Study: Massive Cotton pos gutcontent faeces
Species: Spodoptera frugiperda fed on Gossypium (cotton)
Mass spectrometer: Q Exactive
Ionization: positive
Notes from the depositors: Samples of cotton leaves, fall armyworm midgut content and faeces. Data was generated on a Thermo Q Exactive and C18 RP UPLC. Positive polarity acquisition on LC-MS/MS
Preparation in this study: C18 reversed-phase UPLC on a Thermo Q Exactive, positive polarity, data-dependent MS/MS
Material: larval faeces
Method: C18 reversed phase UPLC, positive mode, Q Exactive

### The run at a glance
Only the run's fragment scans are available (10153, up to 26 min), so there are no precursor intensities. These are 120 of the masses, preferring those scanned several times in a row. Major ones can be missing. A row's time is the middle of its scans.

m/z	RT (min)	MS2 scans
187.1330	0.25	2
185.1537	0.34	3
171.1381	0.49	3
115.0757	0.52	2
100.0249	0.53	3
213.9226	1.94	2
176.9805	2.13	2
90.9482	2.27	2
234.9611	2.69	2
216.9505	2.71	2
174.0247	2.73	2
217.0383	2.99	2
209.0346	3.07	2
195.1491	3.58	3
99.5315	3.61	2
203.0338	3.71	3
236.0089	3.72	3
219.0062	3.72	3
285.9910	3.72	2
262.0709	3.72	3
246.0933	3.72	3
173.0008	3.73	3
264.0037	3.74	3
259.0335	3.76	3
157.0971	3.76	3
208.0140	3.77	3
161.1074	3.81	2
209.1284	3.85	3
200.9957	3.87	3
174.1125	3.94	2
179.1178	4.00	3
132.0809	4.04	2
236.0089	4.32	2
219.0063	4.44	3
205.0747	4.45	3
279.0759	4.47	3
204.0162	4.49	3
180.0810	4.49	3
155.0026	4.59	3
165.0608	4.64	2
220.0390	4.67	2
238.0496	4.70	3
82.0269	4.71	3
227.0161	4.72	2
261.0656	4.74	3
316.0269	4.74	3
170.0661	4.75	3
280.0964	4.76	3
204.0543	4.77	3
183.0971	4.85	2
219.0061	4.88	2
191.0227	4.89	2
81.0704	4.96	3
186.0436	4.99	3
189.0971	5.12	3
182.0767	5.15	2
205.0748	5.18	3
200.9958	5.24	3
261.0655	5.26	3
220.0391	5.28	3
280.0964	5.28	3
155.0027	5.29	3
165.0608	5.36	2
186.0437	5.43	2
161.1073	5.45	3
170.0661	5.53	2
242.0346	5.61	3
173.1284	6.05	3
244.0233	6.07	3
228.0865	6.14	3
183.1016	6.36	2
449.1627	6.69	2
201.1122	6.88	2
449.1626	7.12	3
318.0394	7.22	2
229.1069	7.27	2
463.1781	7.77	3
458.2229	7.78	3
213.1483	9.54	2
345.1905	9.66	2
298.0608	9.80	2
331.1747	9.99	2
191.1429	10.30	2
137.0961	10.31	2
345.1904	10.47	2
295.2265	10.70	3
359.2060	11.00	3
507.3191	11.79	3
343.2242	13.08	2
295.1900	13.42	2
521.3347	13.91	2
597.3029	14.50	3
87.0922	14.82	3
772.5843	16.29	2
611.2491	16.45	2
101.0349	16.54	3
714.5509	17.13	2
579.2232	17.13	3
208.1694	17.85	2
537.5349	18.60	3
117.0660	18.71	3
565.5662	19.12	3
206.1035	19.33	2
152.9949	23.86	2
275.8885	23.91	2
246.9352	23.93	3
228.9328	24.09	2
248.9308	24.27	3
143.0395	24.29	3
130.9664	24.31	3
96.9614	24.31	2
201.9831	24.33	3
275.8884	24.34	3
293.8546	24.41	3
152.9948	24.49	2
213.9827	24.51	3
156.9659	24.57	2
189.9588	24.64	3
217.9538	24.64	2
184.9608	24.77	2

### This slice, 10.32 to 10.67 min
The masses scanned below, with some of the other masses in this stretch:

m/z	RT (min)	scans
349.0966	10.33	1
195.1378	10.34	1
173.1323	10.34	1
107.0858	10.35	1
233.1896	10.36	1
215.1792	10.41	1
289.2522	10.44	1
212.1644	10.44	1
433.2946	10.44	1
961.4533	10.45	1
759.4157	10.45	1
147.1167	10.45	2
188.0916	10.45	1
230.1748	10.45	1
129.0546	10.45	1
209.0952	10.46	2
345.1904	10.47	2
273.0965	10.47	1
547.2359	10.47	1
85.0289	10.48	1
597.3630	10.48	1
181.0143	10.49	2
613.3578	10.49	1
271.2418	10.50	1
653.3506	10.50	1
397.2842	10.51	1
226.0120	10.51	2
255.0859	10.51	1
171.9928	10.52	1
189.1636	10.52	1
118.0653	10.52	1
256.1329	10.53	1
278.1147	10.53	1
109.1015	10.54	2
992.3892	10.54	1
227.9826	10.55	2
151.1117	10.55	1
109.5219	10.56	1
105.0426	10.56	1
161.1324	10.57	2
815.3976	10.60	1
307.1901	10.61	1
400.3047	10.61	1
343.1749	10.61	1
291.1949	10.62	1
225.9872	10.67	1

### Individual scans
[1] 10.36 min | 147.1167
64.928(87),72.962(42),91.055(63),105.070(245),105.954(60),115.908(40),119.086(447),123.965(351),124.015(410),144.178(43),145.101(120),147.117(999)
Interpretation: Tentative composition C11H15+.

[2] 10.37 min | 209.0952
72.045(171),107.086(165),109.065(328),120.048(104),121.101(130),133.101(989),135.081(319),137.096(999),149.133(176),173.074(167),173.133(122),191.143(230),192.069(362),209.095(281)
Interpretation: Tentative composition C15H13O+. The call may need more than this one scan.

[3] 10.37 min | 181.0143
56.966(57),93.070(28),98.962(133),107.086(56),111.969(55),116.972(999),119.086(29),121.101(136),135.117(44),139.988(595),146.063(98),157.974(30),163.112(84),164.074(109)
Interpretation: Reads as inorganic or metal-containing ion. (p = 0.80)

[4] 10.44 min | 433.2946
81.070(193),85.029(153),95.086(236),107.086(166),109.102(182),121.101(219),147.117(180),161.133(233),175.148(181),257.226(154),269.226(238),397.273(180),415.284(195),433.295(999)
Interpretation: Composition C26H41O5+; not identified further. (p = 1.00).
Assigned peaks:
81.070 = C6H9+
85.029 = C4H5O2+
95.086 = C7H11+
107.086 = C8H11+
109.102 = C8H13+
121.101 = C9H13+
147.117 = C11H15+
161.133 = C12H17+
175.148 = C13H19+
257.226 = C19H29+
269.226 = C20H29+
433.295 = C26H41O5+ precursor

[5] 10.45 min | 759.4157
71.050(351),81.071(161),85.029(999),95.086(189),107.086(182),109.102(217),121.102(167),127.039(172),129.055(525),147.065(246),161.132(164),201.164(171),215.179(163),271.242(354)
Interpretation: Likely formula C38H62O15 ([M+H]+, ion C38H63O15+). (p = 0.95). Class: Prenol lipids.
Assigned peaks:
71.050 = C4H7O+
81.071 = C6H9+
85.029 = C4H5O2+
95.086 = C7H11+
107.086 = C8H11+
109.102 = C8H13+
121.102 = C9H13+
127.039 = C6H7O3+
129.055 = C6H9O3+
147.065 = C6H11O4+
161.132 = C12H17+
201.164 = C15H21+
215.179 = C16H23+
271.242 = C20H31+

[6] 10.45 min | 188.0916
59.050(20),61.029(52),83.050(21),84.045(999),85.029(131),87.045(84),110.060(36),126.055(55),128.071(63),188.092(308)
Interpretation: Composition C8H14NO4+; not identified further. (p = 1.00).
Assigned peaks:
61.029 = C2H5O2+
84.045 = C4H6NO+
85.029 = C4H5O2+
87.045 = C4H7O2+
126.055 = C6H8NO2+ (loss of C2H6O2)
128.071 = C6H10NO2+ (loss of C2H4O2)
188.092 = C8H14NO4+ precursor

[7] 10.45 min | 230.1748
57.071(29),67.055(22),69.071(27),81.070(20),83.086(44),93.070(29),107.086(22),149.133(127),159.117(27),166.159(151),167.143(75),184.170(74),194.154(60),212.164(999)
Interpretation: Likely formula C12H23NO3 ([M+H]+, ion C12H24NO3+). (p = 0.98). Class: Fatty Acyls.
Assigned peaks:
83.086 = C6H11+
149.133 = C11H17+
166.159 = C11H20N+ (loss of CH2O2 + H2O)
167.143 = C11H19O+ (loss of CH5NO2)
184.170 = C11H22NO+ (loss of CH2O2)
194.154 = C12H20NO+ (loss of 2 H2O)
212.164 = C12H22NO2+ (loss of H2O)
Ranked candidates for C12H23NO3 [M+H]+:
12-amino-12-oxododecanoic acid, NC(=O)CCCCCCCCCCC(=O)O (in silico) 21%
other 79%

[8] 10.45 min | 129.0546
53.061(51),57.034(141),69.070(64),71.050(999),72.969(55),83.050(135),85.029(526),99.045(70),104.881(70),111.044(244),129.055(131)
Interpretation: Composition C6H9O3+; not identified further. (p = 1.00).
Assigned peaks:
57.034 = C3H5O+ (loss of C3H4O2)
71.050 = C4H7O+ (loss of C2H2O2)
83.050 = C5H7O+ (loss of CH2O2)
85.029 = C4H5O2+ (loss of C2H4O)
99.045 = C5H7O2+ (loss of CH2O)
111.044 = C6H7O2+ (loss of H2O)
129.055 = C6H9O3+ precursor

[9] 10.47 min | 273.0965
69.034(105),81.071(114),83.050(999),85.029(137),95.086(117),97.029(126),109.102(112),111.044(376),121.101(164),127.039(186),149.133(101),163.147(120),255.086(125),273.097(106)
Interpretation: Composition C12H17O7+; not identified further. (p = 0.99).
Assigned peaks:
69.034 = C4H5O+
81.071 = C6H9+
83.050 = C5H7O+
85.029 = C4H5O2+
95.086 = C7H11+
97.029 = C5H5O2+
109.102 = C8H13+
111.044 = C6H7O2+
121.101 = C9H13+
127.039 = C6H7O3+
273.097 = C12H17O7+ precursor

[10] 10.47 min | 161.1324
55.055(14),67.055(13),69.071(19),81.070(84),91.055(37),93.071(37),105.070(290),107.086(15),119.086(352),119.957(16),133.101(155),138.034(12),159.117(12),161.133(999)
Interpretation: Composition C12H17+; not identified further. (p = 1.00).
Assigned peaks:
55.055 = C4H7+
69.071 = C5H9+ (loss of C7H8)
81.070 = C6H9+ (loss of C6H8)
91.055 = C7H7+ (loss of C5H10)
93.071 = C7H9+ (loss of C5H8)
105.070 = C8H9+ (loss of C4H8)
107.086 = C8H11+ (loss of C4H6)
119.086 = C9H11+ (loss of C3H6)
133.101 = C10H13+ (loss of C2H4)
161.133 = C12H17+ precursor

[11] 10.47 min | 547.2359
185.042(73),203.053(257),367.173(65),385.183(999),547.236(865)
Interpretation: Tentative composition C23H40NaO13+. (p = 0.81).
Assigned peaks:
185.042 = C6H10NaO5+
203.053 = C6H12NaO6+
367.173 = C17H28NaO7+
385.183 = C17H30NaO8+
547.236 = C23H40NaO13+ precursor

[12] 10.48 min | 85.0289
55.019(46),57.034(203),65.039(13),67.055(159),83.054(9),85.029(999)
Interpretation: Mass differences fit CO to 57.034, CH2O to 55.019. Small ions: 57.034 C3H5O+, 55.019 C3H3O+.

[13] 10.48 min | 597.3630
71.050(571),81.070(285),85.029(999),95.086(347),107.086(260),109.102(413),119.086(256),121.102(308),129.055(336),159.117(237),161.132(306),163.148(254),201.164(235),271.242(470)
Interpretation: Composition C32H53O10+; not identified further. (p = 1.00). Class: Prenol lipids.
Assigned peaks:
71.050 = C4H7O+
81.070 = C6H9+
85.029 = C4H5O2+
95.086 = C7H11+
107.086 = C8H11+
109.102 = C8H13+
119.086 = C9H11+
121.102 = C9H13+
129.055 = C6H9O3+
159.117 = C12H15+
161.132 = C12H17+
163.148 = C12H19+
201.164 = C15H21+
271.242 = C20H31+

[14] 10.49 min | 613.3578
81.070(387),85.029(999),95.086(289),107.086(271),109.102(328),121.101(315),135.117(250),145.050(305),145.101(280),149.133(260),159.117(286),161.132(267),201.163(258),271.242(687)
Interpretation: Composition C32H53O11+; not identified further. (p = 0.99). Class: Prenol lipids.
Assigned peaks:
81.070 = C6H9+
85.029 = C4H5O2+
95.086 = C7H11+
107.086 = C8H11+
109.102 = C8H13+
121.101 = C9H13+
135.117 = C10H15+
145.050 = C6H9O4+
145.101 = C11H13+
149.133 = C11H17+
159.117 = C12H15+
161.132 = C12H17+
201.163 = C15H21+
271.242 = C20H31+

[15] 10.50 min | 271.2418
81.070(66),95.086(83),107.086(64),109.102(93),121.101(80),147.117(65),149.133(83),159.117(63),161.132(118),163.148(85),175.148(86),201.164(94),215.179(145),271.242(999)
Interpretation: Composition C20H31+; not identified further. (p = 1.00).
Assigned peaks:
81.070 = C6H9+
95.086 = C7H11+
107.086 = C8H11+
109.102 = C8H13+
121.101 = C9H13+
147.117 = C11H15+
149.133 = C11H17+
159.117 = C12H15+
161.132 = C12H17+
163.148 = C12H19+
175.148 = C13H19+ (loss of C7H12)
201.164 = C15H21+ (loss of C5H10)
215.179 = C16H23+ (loss of C4H8)
271.242 = C20H31+ precursor

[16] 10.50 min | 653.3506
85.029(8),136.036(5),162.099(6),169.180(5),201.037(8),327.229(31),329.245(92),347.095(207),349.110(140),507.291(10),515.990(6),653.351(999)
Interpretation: Likely formula C32H54O12 ([M+Na]+, ion C32H54NaO12+). (p = 0.99). Class: Prenol lipids.
Assigned peaks:
329.245 = C20H34NaO2+
347.095 = C12H20NaO10+
653.351 = C32H54NaO12+ precursor

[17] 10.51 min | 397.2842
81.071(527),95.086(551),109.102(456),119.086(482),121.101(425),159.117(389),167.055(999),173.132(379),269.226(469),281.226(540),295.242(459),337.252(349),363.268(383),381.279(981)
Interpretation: Small ions: 173.132 C13H17+, 159.117 C12H15+, 121.101 C9H13+, 119.086 C9H11+, 109.102 C8H13+, 95.086 C7H11+, 81.071 C6H9+.

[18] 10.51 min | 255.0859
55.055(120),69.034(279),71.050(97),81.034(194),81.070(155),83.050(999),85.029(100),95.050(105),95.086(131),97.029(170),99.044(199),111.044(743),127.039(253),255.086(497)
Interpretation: Composition C12H15O6+; not identified further. (p = 0.96).
Assigned peaks:
55.055 = C4H7+
69.034 = C4H5O+
71.050 = C4H7O+
81.034 = C5H5O+
81.070 = C6H9+
83.050 = C5H7O+
85.029 = C4H5O2+
95.050 = C6H7O+
95.086 = C7H11+
97.029 = C5H5O2+
99.044 = C5H7O2+
111.044 = C6H7O2+
127.039 = C6H7O3+
255.086 = C12H15O6+ precursor

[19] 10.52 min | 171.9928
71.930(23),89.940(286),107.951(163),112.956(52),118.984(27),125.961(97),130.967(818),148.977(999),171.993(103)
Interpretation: Reads as inorganic or metal-containing ion. (p = 0.80)

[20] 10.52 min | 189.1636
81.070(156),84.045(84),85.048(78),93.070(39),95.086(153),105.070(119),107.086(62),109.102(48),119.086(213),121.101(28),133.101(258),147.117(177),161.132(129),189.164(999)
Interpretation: Composition C14H21+; not identified further. (p = 1.00).
Assigned peaks:
81.070 = C6H9+
93.070 = C7H9+ (loss of C7H12)
95.086 = C7H11+ (loss of C7H10)
105.070 = C8H9+ (loss of C6H12)
107.086 = C8H11+ (loss of C6H10)
109.102 = C8H13+ (loss of C6H8)
119.086 = C9H11+ (loss of C5H10)
121.101 = C9H13+ (loss of C5H8)
133.101 = C10H13+ (loss of C4H8)
147.117 = C11H15+ (loss of C3H6)
161.132 = C12H17+ (loss of C2H4)
189.164 = C14H21+ precursor

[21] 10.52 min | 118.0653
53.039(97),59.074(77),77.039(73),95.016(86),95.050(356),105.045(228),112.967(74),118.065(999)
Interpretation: Tentative composition C8H8N+.

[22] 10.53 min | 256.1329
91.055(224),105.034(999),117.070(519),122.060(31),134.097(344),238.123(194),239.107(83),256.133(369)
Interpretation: [M+H]+, C16H17NO2, O=C(NC(CO)Cc1ccccc1)c1ccccc1, N-Benzoyl-L-phenylalaninol [level 2]. Class: Benzenoids / Benzene and substituted derivatives.
Assigned peaks:
91.055 = C7H7+ benzyl/tropylium
105.034 = C7H5O+ benzoyl
117.070 = C9H9+
122.060 = C7H8NO+ (*NC(=O)c1ccccc1)
134.097 = C9H12N+
238.123 = C16H16NO+ (loss of H2O)
239.107 = C16H15O2+ (loss of NH3)
256.133 = C16H18NO2+ precursor

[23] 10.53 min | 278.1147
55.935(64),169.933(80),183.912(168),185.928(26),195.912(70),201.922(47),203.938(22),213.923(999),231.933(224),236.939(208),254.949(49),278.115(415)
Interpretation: Comes out with scan 22, and the two masses fit one molecule, C16H17NO2, as [M+H]+ there and [M+Na]+ here. The ion is then C16H17NNaO2+.

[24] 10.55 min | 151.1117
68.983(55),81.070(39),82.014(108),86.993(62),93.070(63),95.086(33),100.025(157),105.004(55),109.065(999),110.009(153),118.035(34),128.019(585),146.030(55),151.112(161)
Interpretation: Likely formula C10H14O ([M+H]+, ion C10H15O+).

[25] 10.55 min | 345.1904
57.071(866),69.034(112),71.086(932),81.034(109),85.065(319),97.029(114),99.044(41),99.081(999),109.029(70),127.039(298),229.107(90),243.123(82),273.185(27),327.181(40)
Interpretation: Composition C17H29O7+; not identified further. (p = 0.96).
Assigned peaks:
57.071 = C4H9+
69.034 = C4H5O+
71.086 = C5H11+
81.034 = C5H5O+
85.065 = C5H9O+
97.029 = C5H5O2+
99.044 = C5H7O2+
99.081 = C6H11O+
109.029 = C6H5O2+
127.039 = C6H7O3+
229.107 = C11H17O5+
243.123 = C12H19O5+
327.181 = C17H27O6+ (loss of H2O)

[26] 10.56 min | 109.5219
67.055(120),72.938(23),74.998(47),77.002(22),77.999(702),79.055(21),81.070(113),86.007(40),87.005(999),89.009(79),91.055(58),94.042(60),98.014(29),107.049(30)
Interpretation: No confident match or formula.

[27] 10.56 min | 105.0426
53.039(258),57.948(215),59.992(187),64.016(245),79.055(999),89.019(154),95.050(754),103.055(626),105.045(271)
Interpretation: Small ions: 53.039 C4H5+.

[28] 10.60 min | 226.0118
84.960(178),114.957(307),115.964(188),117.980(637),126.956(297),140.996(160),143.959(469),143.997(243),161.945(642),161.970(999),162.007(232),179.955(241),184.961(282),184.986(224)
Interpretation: Reads as inorganic or metal-containing ion. (p = 0.80)

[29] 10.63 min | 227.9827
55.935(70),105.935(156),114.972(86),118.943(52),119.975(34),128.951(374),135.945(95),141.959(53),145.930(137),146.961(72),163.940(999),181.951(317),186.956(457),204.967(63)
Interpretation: Reads as inorganic or metal-containing ion. (p = 0.80)

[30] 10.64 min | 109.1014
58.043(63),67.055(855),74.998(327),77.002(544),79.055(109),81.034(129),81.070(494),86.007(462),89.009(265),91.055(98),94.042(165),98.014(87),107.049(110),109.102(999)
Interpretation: Composition C8H13+; not identified further. May be an in-source fragment.

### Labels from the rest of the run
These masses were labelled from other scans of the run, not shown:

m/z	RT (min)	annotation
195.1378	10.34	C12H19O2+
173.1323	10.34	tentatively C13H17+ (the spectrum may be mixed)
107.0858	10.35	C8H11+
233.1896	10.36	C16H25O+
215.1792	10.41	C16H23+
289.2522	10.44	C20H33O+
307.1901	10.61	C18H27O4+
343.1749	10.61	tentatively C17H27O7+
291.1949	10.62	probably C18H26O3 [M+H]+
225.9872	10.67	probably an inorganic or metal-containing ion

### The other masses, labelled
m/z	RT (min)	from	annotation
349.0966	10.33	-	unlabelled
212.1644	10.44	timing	probably [M+H-H2O]+ of the molecule that gives 230.1748 (C12H23NO3)
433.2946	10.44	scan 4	C26H41O5+
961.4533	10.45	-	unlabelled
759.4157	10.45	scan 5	probably C38H62O15 [M+H]+
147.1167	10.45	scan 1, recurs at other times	tentatively C11H15+ (perhaps background, or a peak's tail)
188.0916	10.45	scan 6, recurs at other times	C8H14NO4+ (perhaps background, or a peak's tail)
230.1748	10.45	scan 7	probably C12H23NO3 [M+H]+
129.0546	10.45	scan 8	C6H9O3+
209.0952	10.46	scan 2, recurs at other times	tentatively C15H13O+ (perhaps background, or a peak's tail)
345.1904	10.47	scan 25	C17H29O7+
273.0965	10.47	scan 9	C12H17O7+
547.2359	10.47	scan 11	tentatively C23H40NaO13+
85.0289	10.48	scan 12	unlabelled
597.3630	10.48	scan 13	C32H53O10+
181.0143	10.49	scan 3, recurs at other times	probably an inorganic or metal-containing ion (perhaps background, or a peak's tail)
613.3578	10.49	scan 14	C32H53O11+
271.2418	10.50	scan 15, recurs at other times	C20H31+ (perhaps background, or a peak's tail)
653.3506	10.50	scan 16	probably C32H54O12 [M+Na]+
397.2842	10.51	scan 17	unlabelled
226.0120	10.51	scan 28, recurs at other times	probably an inorganic or metal-containing ion (perhaps background, or a peak's tail)
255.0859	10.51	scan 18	C12H15O6+
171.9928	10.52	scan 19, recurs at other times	probably an inorganic or metal-containing ion (perhaps background, or a peak's tail)
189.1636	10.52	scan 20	C14H21+
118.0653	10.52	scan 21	tentatively C8H8N+
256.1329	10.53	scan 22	putatively N-Benzoyl-L-phenylalaninol, C16H17NO2 [M+H]+
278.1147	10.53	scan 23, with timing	probably [M+Na]+ of the molecule that gives 256.1329 (putatively N-Benzoyl-L-phenylalaninol)
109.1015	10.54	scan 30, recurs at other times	probably C8H13+ (perhaps background, or a peak's tail)
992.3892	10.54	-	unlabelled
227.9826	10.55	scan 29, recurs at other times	probably an inorganic or metal-containing ion (perhaps background, or a peak's tail)
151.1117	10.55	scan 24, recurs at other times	probably C10H14O [M+H]+ (perhaps background, or a peak's tail)
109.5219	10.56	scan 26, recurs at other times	unlabelled (perhaps background, or a peak's tail)
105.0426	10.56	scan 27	unlabelled
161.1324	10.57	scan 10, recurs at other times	C12H17+ (perhaps background, or a peak's tail)
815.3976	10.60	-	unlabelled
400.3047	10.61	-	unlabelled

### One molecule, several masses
- At 10.45 min, 2 masses probably come from one molecule, C12H23NO3: 230.1748 [M+H]+ and 212.1644 [M+H-H2O]+.
- At 10.53 min, 2 masses probably come from one molecule, putatively N-Benzoyl-L-phenylalaninol (C16H17NO2): 256.1329 [M+H]+ and 278.1147 [M+Na]+.